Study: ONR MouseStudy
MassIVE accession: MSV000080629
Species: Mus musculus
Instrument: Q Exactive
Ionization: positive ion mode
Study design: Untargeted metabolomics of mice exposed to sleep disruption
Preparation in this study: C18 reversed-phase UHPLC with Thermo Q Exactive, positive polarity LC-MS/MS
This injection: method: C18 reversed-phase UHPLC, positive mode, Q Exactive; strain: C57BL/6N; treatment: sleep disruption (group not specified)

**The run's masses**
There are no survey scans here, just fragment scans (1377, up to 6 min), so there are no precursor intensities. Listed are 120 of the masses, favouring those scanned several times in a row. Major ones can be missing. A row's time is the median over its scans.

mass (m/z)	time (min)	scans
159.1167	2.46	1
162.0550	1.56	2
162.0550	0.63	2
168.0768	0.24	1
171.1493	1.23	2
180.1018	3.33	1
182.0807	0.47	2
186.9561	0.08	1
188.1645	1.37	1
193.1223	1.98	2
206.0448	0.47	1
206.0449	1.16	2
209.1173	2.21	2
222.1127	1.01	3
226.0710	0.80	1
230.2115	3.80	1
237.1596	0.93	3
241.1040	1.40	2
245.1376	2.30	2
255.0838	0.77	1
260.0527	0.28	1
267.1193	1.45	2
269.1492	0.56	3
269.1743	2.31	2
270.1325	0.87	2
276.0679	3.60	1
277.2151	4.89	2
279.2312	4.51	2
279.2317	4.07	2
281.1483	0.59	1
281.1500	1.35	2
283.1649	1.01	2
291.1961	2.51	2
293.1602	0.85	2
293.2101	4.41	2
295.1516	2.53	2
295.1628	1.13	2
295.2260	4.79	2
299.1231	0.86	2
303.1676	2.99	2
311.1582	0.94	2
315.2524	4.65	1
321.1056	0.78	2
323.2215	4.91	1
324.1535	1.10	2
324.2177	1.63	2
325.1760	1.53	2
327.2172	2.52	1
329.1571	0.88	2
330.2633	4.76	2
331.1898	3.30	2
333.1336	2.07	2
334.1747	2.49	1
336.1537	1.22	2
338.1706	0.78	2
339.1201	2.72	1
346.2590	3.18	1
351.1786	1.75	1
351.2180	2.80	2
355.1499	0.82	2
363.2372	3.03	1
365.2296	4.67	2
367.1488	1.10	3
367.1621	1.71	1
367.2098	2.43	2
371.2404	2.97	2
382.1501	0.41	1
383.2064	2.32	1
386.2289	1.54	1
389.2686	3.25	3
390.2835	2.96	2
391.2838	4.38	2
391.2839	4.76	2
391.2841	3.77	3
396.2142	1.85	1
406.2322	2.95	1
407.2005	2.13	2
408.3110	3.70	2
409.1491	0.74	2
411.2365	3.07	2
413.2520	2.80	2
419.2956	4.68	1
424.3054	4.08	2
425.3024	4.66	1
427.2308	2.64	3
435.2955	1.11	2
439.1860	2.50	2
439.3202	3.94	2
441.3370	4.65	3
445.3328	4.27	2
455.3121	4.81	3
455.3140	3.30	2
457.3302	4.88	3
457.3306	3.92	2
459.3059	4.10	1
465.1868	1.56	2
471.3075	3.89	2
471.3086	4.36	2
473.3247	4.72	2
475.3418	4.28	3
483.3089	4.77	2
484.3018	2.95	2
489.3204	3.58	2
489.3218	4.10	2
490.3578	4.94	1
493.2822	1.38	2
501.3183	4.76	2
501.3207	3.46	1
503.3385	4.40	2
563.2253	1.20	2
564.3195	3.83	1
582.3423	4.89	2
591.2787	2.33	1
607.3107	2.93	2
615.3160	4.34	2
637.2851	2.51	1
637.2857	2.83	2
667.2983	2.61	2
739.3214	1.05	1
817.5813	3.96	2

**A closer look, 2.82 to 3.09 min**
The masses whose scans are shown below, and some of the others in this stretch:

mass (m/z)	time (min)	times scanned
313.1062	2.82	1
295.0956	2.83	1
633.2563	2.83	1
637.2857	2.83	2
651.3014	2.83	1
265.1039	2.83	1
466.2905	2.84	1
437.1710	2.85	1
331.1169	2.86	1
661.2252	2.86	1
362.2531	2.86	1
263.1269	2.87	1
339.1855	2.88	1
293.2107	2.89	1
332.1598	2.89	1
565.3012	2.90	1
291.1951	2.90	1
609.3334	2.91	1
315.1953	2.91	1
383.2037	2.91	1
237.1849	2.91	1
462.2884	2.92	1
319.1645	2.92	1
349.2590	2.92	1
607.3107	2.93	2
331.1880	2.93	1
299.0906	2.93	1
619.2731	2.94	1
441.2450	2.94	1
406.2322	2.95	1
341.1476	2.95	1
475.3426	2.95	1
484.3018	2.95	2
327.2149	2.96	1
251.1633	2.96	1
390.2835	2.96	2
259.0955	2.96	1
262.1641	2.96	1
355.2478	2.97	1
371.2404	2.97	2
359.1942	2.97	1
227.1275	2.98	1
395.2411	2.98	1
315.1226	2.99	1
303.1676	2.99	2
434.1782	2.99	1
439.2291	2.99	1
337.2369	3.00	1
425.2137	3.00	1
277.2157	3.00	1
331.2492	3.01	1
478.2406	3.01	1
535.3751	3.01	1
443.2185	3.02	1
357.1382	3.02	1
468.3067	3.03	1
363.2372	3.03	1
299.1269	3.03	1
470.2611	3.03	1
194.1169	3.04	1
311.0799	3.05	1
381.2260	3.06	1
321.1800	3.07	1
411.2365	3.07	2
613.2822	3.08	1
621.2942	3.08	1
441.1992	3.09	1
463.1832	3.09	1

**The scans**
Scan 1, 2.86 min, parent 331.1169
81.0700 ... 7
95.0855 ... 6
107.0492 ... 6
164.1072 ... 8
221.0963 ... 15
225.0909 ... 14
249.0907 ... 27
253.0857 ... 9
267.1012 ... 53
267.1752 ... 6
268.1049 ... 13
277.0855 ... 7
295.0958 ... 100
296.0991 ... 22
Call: Ion formula probably C16H20NaO6+. This scan alone may not settle the call.

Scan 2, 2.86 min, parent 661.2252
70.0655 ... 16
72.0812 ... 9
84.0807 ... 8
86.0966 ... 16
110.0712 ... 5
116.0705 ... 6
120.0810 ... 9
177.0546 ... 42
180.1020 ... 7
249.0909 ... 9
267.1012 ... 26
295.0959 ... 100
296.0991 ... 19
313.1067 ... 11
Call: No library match. Formula: undetermined. Low-mass fragments fit 120.0810 C8H10N+, 116.0705 C5H10NO2+, 86.0966 C5H12N+, 84.0807 C5H10N+, 72.0812 C4H10N+, 70.0655 C4H8N+. Commonly read as 86.0966 (leucine or isoleucine immonium), 70.0655 (proline immonium), though other structures fit.

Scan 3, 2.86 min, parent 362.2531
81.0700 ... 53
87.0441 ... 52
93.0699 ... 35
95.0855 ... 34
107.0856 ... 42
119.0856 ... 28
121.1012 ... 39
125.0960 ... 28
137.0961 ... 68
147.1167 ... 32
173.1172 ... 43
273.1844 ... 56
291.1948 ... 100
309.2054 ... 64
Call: C18H36NO6+; most likely C18H32O6 as [M+NH4]+. No structure assigned.
Structure candidates for C18H32O6 [M+NH4]+, most likely first: delta14-10-PhytoF, CCC(O)C=CC1OC(C(O)CCCCCCCC(=O)O)CC1O (0.13); delta14-9-PhytoF, CCC(O)C=CC(O)C1CC(O)C(CCCCCCCC(=O)O)O1 (0.09); delta10-13-PhytoF, CCC1OC(C(O)C=CC(O)CCCCCCCC(=O)O)CC1O (0.04); FA 18:2+4O, CCC(O)C1CC(O)C(C=CC(O)CCCCCCCC(=O)O)O1 (0.04); none of these (0.70)
Annotated peaks: 81.0700: C6H9+; 87.0441: C4H7O2+; 93.0699: C7H9+; 95.0855: C7H11+; 107.0856: C8H11+; 119.0856: C9H11+; 125.0960: C8H13O+; 137.0961: C9H13O+; 147.1167: C11H15+; 173.1172: C9H17O3+; 273.1844: C18H25O2+; 291.1948: C18H27O3+; 309.2054: C18H29O4+

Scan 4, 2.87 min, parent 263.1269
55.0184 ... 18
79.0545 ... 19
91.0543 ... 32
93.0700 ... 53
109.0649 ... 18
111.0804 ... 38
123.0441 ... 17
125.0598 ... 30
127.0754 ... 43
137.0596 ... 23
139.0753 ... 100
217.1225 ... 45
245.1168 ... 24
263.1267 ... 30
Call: The ion is C15H19O4+.
Annotated peaks: 55.0184: C3H3O+; 79.0545: C6H7+; 91.0543: C7H7+; 93.0700: C7H9+; 109.0649: C7H9O+; 111.0804: C7H11O+; 123.0441: C7H7O2+; 125.0598: C7H9O2+; 127.0754: C7H11O2+; 137.0596: C8H9O2+; 139.0753: C8H11O2+; 217.1225: C14H17O2+; 245.1168: C15H17O3+; 263.1267: precursor

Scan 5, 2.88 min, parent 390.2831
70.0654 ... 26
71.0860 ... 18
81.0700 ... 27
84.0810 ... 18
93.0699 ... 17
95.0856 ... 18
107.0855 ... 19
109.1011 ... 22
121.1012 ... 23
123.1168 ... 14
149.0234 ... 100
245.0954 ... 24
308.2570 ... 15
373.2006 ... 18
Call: Ion formula probably C20H40NO6+. This scan alone may not settle the call.
Annotated peaks: 71.0860: C5H11+; 81.0700: C6H9+; 93.0699: C7H9+; 95.0856: C7H11+; 107.0855: C8H11+; 109.1011: C8H13+; 123.1168: C9H15+; 149.0234: C8H5O3+; 308.2570: C19H34NO2+

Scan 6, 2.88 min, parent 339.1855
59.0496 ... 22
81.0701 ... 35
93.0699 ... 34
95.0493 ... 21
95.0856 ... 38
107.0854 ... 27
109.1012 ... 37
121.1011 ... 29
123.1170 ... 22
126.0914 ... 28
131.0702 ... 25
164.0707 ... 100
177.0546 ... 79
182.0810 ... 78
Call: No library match. Formula: undetermined. Low-mass fragments fit 123.1170 C9H15+, 109.1012 C8H13+, 107.0854 C8H11+, 95.0856 C7H11+, 93.0699 C7H9+, 81.0701 C6H9+, 59.0496 C3H7O+.

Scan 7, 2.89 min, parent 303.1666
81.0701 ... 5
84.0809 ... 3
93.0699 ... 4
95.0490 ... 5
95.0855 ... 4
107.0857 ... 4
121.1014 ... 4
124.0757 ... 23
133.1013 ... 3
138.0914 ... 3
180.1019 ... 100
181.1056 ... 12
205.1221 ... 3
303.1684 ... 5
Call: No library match. Ranked ion formulas (unconfirmed): C12H23N4O5+ 0.13.

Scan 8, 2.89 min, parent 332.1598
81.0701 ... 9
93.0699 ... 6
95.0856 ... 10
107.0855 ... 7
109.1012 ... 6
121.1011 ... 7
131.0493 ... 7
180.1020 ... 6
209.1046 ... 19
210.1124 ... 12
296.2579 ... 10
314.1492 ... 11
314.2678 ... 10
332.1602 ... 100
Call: Ion formula probably C17H22N3O4+. This scan alone may not settle the call.
Structure candidates for C17H18N2O4 [M+NH4]+, most likely first: DMCM, CCc1c(C(=O)OC)ncc2[nH]c3cc(OC)c(OC)cc3c12 (0.29); none of these (0.71)
Annotated peaks: 81.0701: C6H9+; 93.0699: C7H9+; 95.0856: C7H11+; 107.0855: C8H11+; 109.1012: C8H13+; 131.0493: C9H7O+; 180.1020: C10H14NO2+; 209.1046: C11H15NO3+•; 210.1124: C11H16NO3+; 314.1492: C17H20N3O3+; 332.1602: precursor

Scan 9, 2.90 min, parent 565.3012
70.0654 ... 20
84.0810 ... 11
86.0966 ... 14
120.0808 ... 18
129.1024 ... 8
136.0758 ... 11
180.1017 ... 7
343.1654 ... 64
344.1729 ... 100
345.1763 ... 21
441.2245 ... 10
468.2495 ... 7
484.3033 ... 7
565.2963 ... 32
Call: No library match. Formula: undetermined. Low-mass fragments fit 120.0808 C8H10N+, 86.0966 C5H12N+, 84.0810 C5H10N+, 70.0654 C4H8N+. Commonly read as 120.0808 (phenylalanine immonium), 70.0654 (proline immonium), though other structures fit.

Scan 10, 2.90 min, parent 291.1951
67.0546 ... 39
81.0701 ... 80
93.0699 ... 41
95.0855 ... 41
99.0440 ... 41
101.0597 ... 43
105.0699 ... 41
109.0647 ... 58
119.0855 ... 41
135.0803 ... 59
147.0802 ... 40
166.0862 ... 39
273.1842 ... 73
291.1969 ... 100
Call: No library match. Formula: undetermined. Precursor loses H2O to 273.1842. Low-mass fragments fit 119.0855 C9H11+, 105.0699 C8H9+, 95.0855 C7H11+, 93.0699 C7H9+, 81.0701 C6H9+, 67.0546 C5H7+.

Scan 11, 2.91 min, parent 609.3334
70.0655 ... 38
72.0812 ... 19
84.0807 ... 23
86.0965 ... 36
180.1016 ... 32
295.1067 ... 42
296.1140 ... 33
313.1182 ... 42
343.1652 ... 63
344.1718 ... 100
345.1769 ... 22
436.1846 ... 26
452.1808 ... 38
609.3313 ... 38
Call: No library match. Formula: undetermined. Low-mass fragments fit 86.0965 C5H12N+, 84.0807 C5H10N+, 72.0812 C4H10N+, 70.0655 C4H8N+. Commonly read as 86.0965 (leucine or isoleucine immonium), 84.0807 (lysine or pipecolate immonium), 70.0655 (proline immonium), though other structures fit.

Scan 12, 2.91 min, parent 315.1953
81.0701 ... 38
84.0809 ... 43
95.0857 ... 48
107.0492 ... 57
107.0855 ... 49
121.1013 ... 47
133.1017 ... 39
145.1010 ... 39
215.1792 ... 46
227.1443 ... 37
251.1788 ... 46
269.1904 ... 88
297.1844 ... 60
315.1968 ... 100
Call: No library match. Formula: undetermined. Precursor loses H2O to 297.1844, CH2O2 to 269.1904, CH2O2 + H2O to 251.1788. Low-mass fragments fit 145.1010 C11H13+, 107.0855 C8H11+, 95.0857 C7H11+, 84.0809 C5H10N+, 81.0701 C6H9+. Commonly read as 84.0809 (lysine or pipecolate immonium), though other structures fit.

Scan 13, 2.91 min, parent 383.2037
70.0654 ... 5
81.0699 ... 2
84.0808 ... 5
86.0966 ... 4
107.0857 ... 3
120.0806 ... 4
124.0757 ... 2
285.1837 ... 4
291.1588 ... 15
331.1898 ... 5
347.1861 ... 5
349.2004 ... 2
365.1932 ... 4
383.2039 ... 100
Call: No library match. Ranked ion formulas (unconfirmed): C14H32N4O6P+ 0.10. Precursor loses H2O to 365.1932. Low-mass fragments fit 120.0806 C8H10N+, 107.0857 C8H11+, 86.0966 C5H12N+, 84.0808 C5H10N+, 81.0699 C6H9+, 70.0654 C4H8N+. Commonly read as 120.0806 (phenylalanine immonium), 86.0966 (leucine or isoleucine immonium), 84.0808 (lysine or pipecolate immonium), though other structures fit.

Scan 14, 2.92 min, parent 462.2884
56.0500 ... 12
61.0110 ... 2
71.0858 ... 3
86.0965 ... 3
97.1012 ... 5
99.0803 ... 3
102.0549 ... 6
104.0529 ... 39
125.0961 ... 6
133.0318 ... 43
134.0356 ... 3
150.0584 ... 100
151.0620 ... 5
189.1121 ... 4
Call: Ion formula probably C23H44NO6S+.
Annotated peaks: 56.0500: C3H6N+; 97.1012: C7H13+; 102.0549: C4H8NO2+; 104.0529: C4H10NS+; 125.0961: C8H13O+; 133.0318: C5H9O2S+; 150.0584: C5H12NO2S+; 189.1121: C9H17O4+

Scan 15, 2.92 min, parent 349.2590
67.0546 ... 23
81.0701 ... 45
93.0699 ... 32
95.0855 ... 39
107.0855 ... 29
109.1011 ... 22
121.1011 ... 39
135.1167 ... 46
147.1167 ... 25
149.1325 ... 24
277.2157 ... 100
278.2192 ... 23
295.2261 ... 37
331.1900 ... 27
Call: C18H37O6+; most likely C18H36O6 as [M+H]+. No structure assigned. Class: Fatty Acyls.
Structure candidates for C18H36O6 [M+H]+, most likely first: 9,10,12,13-Tetrahydroxyoctadecanoic acid, CCCCCC(O)C(O)CC(O)C(O)CCCCCCCC(=O)O (0.19); O=C(O)CCCCCCCC(O)CCC(O)C(O)CCCCCO (in silico) (0.05); none of these (0.76)
Annotated peaks: 67.0546: C5H7+; 81.0701: C6H9+; 93.0699: C7H9+; 95.0855: C7H11+; 107.0855: C8H11+; 109.1011: C8H13+; 135.1167: C10H15+; 147.1167: C11H15+; 149.1325: C11H17+; 277.2157: C18H29O2+; 295.2261: C18H31O3+

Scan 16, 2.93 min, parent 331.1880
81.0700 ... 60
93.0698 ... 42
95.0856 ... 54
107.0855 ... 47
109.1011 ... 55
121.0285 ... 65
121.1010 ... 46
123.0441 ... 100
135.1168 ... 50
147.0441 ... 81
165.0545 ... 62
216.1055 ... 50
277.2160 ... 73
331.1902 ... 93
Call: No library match. Formula: undetermined. Low-mass fragments fit 135.1168 C10H15+, 109.1011 C8H13+, 107.0855 C8H11+, 95.0856 C7H11+, 93.0698 C7H9+, 81.0700 C6H9+.

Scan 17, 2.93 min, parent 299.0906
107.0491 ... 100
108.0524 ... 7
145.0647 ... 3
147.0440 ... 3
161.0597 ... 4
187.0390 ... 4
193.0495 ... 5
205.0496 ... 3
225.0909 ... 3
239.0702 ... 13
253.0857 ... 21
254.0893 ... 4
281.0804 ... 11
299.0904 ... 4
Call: The ion is C17H15O5+.
Annotated peaks: 107.0491: C7H7O+; 193.0495: C10H9O4+; 239.0702: C15H11O3+; 253.0857: C16H13O3+; 281.0804: C17H13O4+; 299.0904: precursor

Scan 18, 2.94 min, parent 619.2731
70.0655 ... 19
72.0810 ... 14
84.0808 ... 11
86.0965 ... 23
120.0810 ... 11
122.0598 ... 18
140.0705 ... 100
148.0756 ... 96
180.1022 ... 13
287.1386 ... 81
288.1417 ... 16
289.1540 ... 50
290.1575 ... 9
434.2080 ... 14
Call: C33H39N4O8+; most likely C33H38N4O8 as [M+H]+. No structure assigned. Class: Tetrapyrroles and derivatives.
Structure candidates for C33H38N4O8 [M+H]+, most likely first: C=CC1=C(C)C(Cc2[nH]c(C3c4[nH]c(CC5NC(=O)C(C)=C5CCO)c(C)c4C(=O)C3C(=O)O)c(CCC(=O)O)c2C)NC1=O (in silico) (0.19); none of these (0.81)
Annotated peaks: 70.0655: C4H8N+; 72.0810: C4H10N+; 84.0808: C5H10N+; 86.0965: C5H12N+; 120.0810: C8H10N+; 122.0598: C7H8NO+; 140.0705: C7H10NO2+; 148.0756: C9H10NO+; 180.1022: C10H14NO2+; 287.1386: C16H19N2O3+; 289.1540: C16H21N2O3+; 434.2080: C25H28N3O4+

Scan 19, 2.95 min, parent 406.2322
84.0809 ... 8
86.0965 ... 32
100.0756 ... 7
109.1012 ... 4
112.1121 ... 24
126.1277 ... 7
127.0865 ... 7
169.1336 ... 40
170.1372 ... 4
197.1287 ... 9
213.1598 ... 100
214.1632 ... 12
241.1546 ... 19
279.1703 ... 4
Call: C21H32N3O5+; most likely C21H31N3O5 as [M+H]+. No structure assigned.
Annotated peaks: 84.0809: C5H10N+; 86.0965: C5H12N+; 100.0756: C5H10NO+; 112.1121: C7H14N+; 126.1277: C8H16N+; 127.0865: C6H11N2O+; 169.1336: C9H17N2O+; 197.1287: C10H17N2O2+; 213.1598: C11H21N2O2+; 241.1546: C12H21N2O3+

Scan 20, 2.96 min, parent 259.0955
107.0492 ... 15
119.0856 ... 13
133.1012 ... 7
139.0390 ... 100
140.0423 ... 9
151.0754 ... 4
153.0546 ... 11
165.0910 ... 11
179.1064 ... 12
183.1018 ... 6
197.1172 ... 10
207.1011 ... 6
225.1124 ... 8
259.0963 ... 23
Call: Ion formula probably C15H15O4+. This scan alone may not settle the call.
Annotated peaks: 107.0492: C7H7O+; 119.0856: C9H11+; 139.0390: C7H7O3+; 151.0754: C9H11O2+; 153.0546: C8H9O3+; 259.0963: precursor

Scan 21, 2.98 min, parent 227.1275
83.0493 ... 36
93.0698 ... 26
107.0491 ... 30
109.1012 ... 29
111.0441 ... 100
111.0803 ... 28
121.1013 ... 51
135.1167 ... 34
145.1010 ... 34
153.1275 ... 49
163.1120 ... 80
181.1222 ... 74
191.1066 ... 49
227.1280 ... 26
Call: The ion is best explained as C12H19O4+.
Annotated peaks: 83.0493: C5H7O+; 93.0698: C7H9+; 107.0491: C7H7O+; 109.1012: C8H13+; 111.0441: C6H7O2+; 111.0803: C7H11O+; 135.1167: C10H15+; 145.1010: C11H13+; 153.1275: C10H17O+; 163.1120: C11H15O+; 181.1222: C11H17O2+; 191.1066: C12H15O2+; 227.1280: precursor

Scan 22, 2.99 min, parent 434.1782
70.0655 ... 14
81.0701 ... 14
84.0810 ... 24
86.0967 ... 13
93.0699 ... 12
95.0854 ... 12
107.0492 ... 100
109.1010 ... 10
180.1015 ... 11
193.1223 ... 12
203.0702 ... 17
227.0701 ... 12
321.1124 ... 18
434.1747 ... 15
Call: Ion formula probably C22H28NO8+. This scan alone may not settle the call.
Annotated peaks: 81.0701: C6H9+; 93.0699: C7H9+; 95.0854: C7H11+; 107.0492: C7H7O+; 109.1010: C8H13+; 180.1015: C10H14NO2+; 193.1223: C12H17O2+; 203.0702: C12H11O3+; 227.0701: C14H11O3+; 321.1124: C20H17O4+

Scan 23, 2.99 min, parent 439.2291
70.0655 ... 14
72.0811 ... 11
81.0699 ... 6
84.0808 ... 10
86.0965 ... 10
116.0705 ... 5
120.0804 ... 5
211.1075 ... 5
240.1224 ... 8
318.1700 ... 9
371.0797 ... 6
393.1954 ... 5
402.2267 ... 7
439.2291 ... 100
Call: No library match. Formula: undetermined. Low-mass fragments fit 120.0804 C8H10N+, 116.0705 C5H10NO2+, 86.0965 C5H12N+, 84.0808 C5H10N+, 81.0699 C6H9+, 72.0811 C4H10N+, 70.0655 C4H8N+. Commonly read as 120.0804 (phenylalanine immonium), 86.0965 (leucine or isoleucine immonium), 84.0808 (lysine or pipecolate immonium), though other structures fit.

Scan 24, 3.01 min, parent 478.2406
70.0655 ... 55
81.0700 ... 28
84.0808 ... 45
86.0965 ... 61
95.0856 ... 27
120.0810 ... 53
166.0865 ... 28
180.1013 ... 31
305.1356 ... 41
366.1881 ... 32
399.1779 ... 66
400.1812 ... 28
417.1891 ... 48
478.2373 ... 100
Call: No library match. Formula: undetermined. Low-mass fragments fit 120.0810 C8H10N+, 95.0856 C7H11+, 86.0965 C5H12N+, 84.0808 C5H10N+, 81.0700 C6H9+, 70.0655 C4H8N+. Commonly read as 120.0810 (phenylalanine immonium), 86.0965 (leucine or isoleucine immonium), 84.0808 (lysine or pipecolate immonium), though other structures fit.

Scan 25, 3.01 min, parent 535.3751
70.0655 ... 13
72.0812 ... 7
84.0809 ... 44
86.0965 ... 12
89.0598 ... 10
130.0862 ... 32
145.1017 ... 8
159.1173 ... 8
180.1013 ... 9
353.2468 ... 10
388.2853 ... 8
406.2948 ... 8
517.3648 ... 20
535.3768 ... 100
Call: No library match. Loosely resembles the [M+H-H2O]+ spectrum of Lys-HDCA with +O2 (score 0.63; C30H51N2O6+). Ranked ion formulas (unconfirmed): C30H51N2O6+ 0.71. The first would be C30H50N2O6 as [M+H]+. If C30H51N2O6+: assigned ions: 517.3648 C30H49N2O5+, 406.2948 C24H40NO4+, 388.2853 C24H38NO3+, 180.1013 C10H14NO2+, 159.1173 C12H15+, 145.1017 C11H13+, 130.0862 C6H12NO2+, 86.0965 C5H12N+, 84.0809 C5H10N+, 72.0812 C4H10N+, 70.0655 C4H8N+. Precursor loses H2O to 517.3648.

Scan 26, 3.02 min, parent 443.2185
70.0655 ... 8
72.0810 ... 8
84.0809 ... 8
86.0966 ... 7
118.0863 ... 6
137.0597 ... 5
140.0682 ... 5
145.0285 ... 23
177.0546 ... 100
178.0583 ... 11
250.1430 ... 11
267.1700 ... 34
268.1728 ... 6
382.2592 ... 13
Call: The ion is C24H31N2O6+. Class: Cinnamic acids and derivatives.
Annotated peaks: 70.0655: C4H8N+; 72.0810: C4H10N+; 84.0809: C5H10N+; 86.0966: C5H12N+; 118.0863: C5H12NO2+; 137.0597: C8H9O2+; 145.0285: C9H5O2+; 177.0546: C10H9O3+; 250.1430: C14H20NO3+; 267.1700: C14H23N2O3+

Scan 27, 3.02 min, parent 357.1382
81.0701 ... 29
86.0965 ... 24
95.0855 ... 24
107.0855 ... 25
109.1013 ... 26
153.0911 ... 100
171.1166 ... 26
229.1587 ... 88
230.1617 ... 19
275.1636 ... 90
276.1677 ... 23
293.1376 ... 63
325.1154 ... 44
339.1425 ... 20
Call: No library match. Formula: undetermined. Low-mass fragments fit 171.1166 C13H15+, 109.1013 C8H13+, 107.0855 C8H11+, 95.0855 C7H11+, 86.0965 C5H12N+, 81.0701 C6H9+. Commonly read as 86.0965 (leucine or isoleucine immonium), though other structures fit.

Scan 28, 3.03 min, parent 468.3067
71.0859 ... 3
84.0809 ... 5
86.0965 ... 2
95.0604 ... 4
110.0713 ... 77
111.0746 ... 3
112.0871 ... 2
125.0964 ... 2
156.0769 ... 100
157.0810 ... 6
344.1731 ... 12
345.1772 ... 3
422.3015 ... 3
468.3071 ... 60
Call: C24H42N3O6+; most likely C24H41N3O6 as [M+H]+. No structure assigned. Class: Carboxylic acids and derivatives.
Annotated peaks: 84.0809: C5H10N+; 95.0604: C5H7N2+; 110.0713: C5H8N3+; 156.0769: C6H10N3O2+; 468.3071: precursor

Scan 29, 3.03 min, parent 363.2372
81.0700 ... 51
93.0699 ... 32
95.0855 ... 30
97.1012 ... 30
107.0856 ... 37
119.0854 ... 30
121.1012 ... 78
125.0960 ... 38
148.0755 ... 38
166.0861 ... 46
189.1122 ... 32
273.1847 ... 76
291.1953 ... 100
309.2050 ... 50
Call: C18H35O7+; most likely C18H34O7 as [M+H]+. No structure assigned.
Annotated peaks: 81.0700: C6H9+; 93.0699: C7H9+; 95.0855: C7H11+; 97.1012: C7H13+; 107.0856: C8H11+; 119.0854: C9H11+; 125.0960: C8H13O+; 189.1122: C9H17O4+; 273.1847: C18H25O2+; 291.1953: C18H27O3+; 309.2050: C18H29O4+

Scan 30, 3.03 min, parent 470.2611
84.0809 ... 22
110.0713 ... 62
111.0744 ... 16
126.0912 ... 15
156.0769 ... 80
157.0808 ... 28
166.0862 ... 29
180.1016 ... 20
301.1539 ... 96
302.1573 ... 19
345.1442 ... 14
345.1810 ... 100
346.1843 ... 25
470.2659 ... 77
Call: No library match. Formula: undetermined. Low-mass fragments fit 84.0809 C5H10N+. Commonly read as 84.0809 (lysine or pipecolate immonium), though other structures fit.

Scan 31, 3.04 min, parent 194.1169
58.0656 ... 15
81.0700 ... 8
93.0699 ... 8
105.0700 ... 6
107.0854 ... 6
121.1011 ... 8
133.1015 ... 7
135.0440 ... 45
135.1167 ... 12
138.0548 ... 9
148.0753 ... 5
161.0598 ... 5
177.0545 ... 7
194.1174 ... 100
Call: C11H16NO2+; most likely C11H15NO2 as [M+H]+. No structure assigned.
Annotated peaks: 58.0656: C3H8N+; 81.0700: C6H9+; 93.0699: C7H9+; 105.0700: C8H9+; 107.0854: C8H11+; 135.0440: C8H7O2+; 135.1167: C10H15+; 138.0548: C7H8NO2+; 148.0753: C9H10NO+; 194.1174: precursor

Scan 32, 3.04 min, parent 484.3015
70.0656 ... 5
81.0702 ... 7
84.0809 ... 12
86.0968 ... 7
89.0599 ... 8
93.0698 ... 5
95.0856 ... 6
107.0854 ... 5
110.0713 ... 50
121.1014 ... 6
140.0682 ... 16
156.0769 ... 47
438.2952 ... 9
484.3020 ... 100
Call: C24H42N3O7+; most likely C24H41N3O7 as [M+H]+. No structure assigned. Class: Carboxylic acids and derivatives. This scan alone may not settle the call.
Annotated peaks: 70.0656: C4H8N+; 81.0702: C6H9+; 84.0809: C5H10N+; 86.0968: C5H12N+; 93.0698: C7H9+; 95.0856: C7H11+; 107.0854: C8H11+; 110.0713: C5H8N3+; 156.0769: C6H10N3O2+; 438.2952: C23H40N3O5+; 484.3020: precursor

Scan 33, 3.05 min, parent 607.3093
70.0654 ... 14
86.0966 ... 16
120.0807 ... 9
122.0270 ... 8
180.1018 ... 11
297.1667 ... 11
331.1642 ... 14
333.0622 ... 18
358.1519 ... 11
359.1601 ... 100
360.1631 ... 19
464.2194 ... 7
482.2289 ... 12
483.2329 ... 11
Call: C33H43N4O7+; most likely C33H42N4O7 as [M+H]+. No structure assigned. Class: Tetrapyrroles and derivatives.
Annotated peaks: 70.0654: C4H8N+; 86.0966: C5H12N+; 120.0807: C8H10N+; 180.1018: C10H14NO2+; 297.1667: C11H25N2O7+; 331.1642: C18H23N2O4+; 333.0622: C17H9N4O4+; 358.1519: C19H22N2O5+•; 359.1601: C19H23N2O5+; 482.2289: C26H32N3O6+

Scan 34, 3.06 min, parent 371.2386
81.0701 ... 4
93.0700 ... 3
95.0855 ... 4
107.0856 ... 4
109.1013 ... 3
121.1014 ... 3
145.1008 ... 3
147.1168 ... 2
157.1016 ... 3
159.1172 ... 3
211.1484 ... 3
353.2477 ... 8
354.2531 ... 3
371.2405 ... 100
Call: Appears at about the same time as scan 15, and the two masses fit one molecule, C18H36O6, as [M+H]+ there and [M+Na]+ here. Without that clue: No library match. Formula: undetermined. Low-mass fragments fit 159.1172 C12H15+, 157.1016 C12H13+, 147.1168 C11H15+, 145.1008 C11H13+, 109.1013 C8H13+, 107.0856 C8H11+, 95.0855 C7H11+, 93.0700 C7H9+, 81.0701 C6H9+.

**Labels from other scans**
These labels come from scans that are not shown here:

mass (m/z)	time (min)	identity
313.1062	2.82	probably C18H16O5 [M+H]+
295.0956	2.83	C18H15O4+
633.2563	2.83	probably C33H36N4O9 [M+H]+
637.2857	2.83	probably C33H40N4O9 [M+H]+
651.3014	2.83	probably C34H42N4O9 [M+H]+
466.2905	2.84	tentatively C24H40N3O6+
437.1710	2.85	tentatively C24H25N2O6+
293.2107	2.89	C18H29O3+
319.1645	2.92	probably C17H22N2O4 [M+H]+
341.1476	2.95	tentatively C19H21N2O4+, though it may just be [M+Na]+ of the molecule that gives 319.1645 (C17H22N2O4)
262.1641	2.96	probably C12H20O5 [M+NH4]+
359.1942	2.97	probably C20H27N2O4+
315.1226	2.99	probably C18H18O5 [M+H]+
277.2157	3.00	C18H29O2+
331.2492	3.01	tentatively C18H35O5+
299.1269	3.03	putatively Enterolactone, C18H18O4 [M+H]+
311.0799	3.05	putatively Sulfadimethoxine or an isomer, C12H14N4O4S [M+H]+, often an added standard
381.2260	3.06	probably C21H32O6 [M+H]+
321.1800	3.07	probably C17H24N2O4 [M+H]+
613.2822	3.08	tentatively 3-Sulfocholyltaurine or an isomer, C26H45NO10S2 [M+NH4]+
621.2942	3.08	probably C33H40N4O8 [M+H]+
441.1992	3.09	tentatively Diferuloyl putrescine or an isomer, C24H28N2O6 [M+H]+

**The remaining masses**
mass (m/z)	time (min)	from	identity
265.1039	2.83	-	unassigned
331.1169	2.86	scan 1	tentatively C16H20NaO6+
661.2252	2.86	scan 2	unassigned
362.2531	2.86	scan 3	probably C18H32O6 [M+NH4]+
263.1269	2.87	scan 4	C15H19O4+
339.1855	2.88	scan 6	unassigned
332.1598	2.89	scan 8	tentatively C17H22N3O4+
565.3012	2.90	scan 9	unassigned
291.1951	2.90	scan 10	unassigned
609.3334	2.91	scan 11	unassigned
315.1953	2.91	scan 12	unassigned
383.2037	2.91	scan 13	unassigned
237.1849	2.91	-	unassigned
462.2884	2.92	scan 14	tentatively C23H44NO6S+
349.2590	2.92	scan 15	probably C18H36O6 [M+H]+
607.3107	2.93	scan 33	probably C33H42N4O7 [M+H]+
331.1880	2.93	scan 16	unassigned
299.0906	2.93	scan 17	C17H15O5+
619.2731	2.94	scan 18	probably C33H38N4O8 [M+H]+
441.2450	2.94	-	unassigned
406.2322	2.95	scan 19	probably C21H31N3O5 [M+H]+
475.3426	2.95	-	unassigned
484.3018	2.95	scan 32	probably C24H41N3O7 [M+H]+
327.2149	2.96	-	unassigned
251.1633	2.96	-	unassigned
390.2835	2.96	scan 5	tentatively C20H40NO6+
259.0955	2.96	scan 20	tentatively C15H15O4+
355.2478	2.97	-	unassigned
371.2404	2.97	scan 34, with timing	probably [M+Na]+ of the molecule that gives 349.2590 (C18H36O6)
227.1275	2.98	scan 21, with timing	probably [M+H-H2O]+ of the molecule that gives 262.1641 (C12H20O5)
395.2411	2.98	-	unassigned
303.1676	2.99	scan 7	unassigned
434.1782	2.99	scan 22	tentatively C22H28NO8+
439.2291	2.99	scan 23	unassigned
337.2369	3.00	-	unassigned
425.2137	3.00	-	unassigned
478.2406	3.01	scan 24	unassigned
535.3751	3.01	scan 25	unassigned
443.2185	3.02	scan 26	C24H31N2O6+
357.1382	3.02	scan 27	unassigned
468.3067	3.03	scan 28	probably C24H41N3O6 [M+H]+
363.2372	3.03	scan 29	probably C18H34O7 [M+H]+
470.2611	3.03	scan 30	unassigned
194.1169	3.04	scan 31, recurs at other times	probably C11H15NO2 [M+H]+ (perhaps background, or a peak's tail)
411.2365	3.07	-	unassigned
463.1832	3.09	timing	probably [M+Na]+ of the molecule that gives 441.1992 (tentatively Diferuloyl putrescine or an isomer)

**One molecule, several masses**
- At 2.92 min, 2 masses probably come from one molecule, C18H36O6: 349.2590 [M+H]+ and 371.2404 [M+Na]+.
- At 2.96 min, 2 masses probably come from one molecule, C12H20O5: 262.1641 [M+NH4]+ and 227.1275 [M+H-H2O]+.
- At 3.09 min, 2 masses probably come from one molecule, tentatively Diferuloyl putrescine or an isomer (C24H28N2O6): 441.1992 [M+H]+ and 463.1832 [M+Na]+.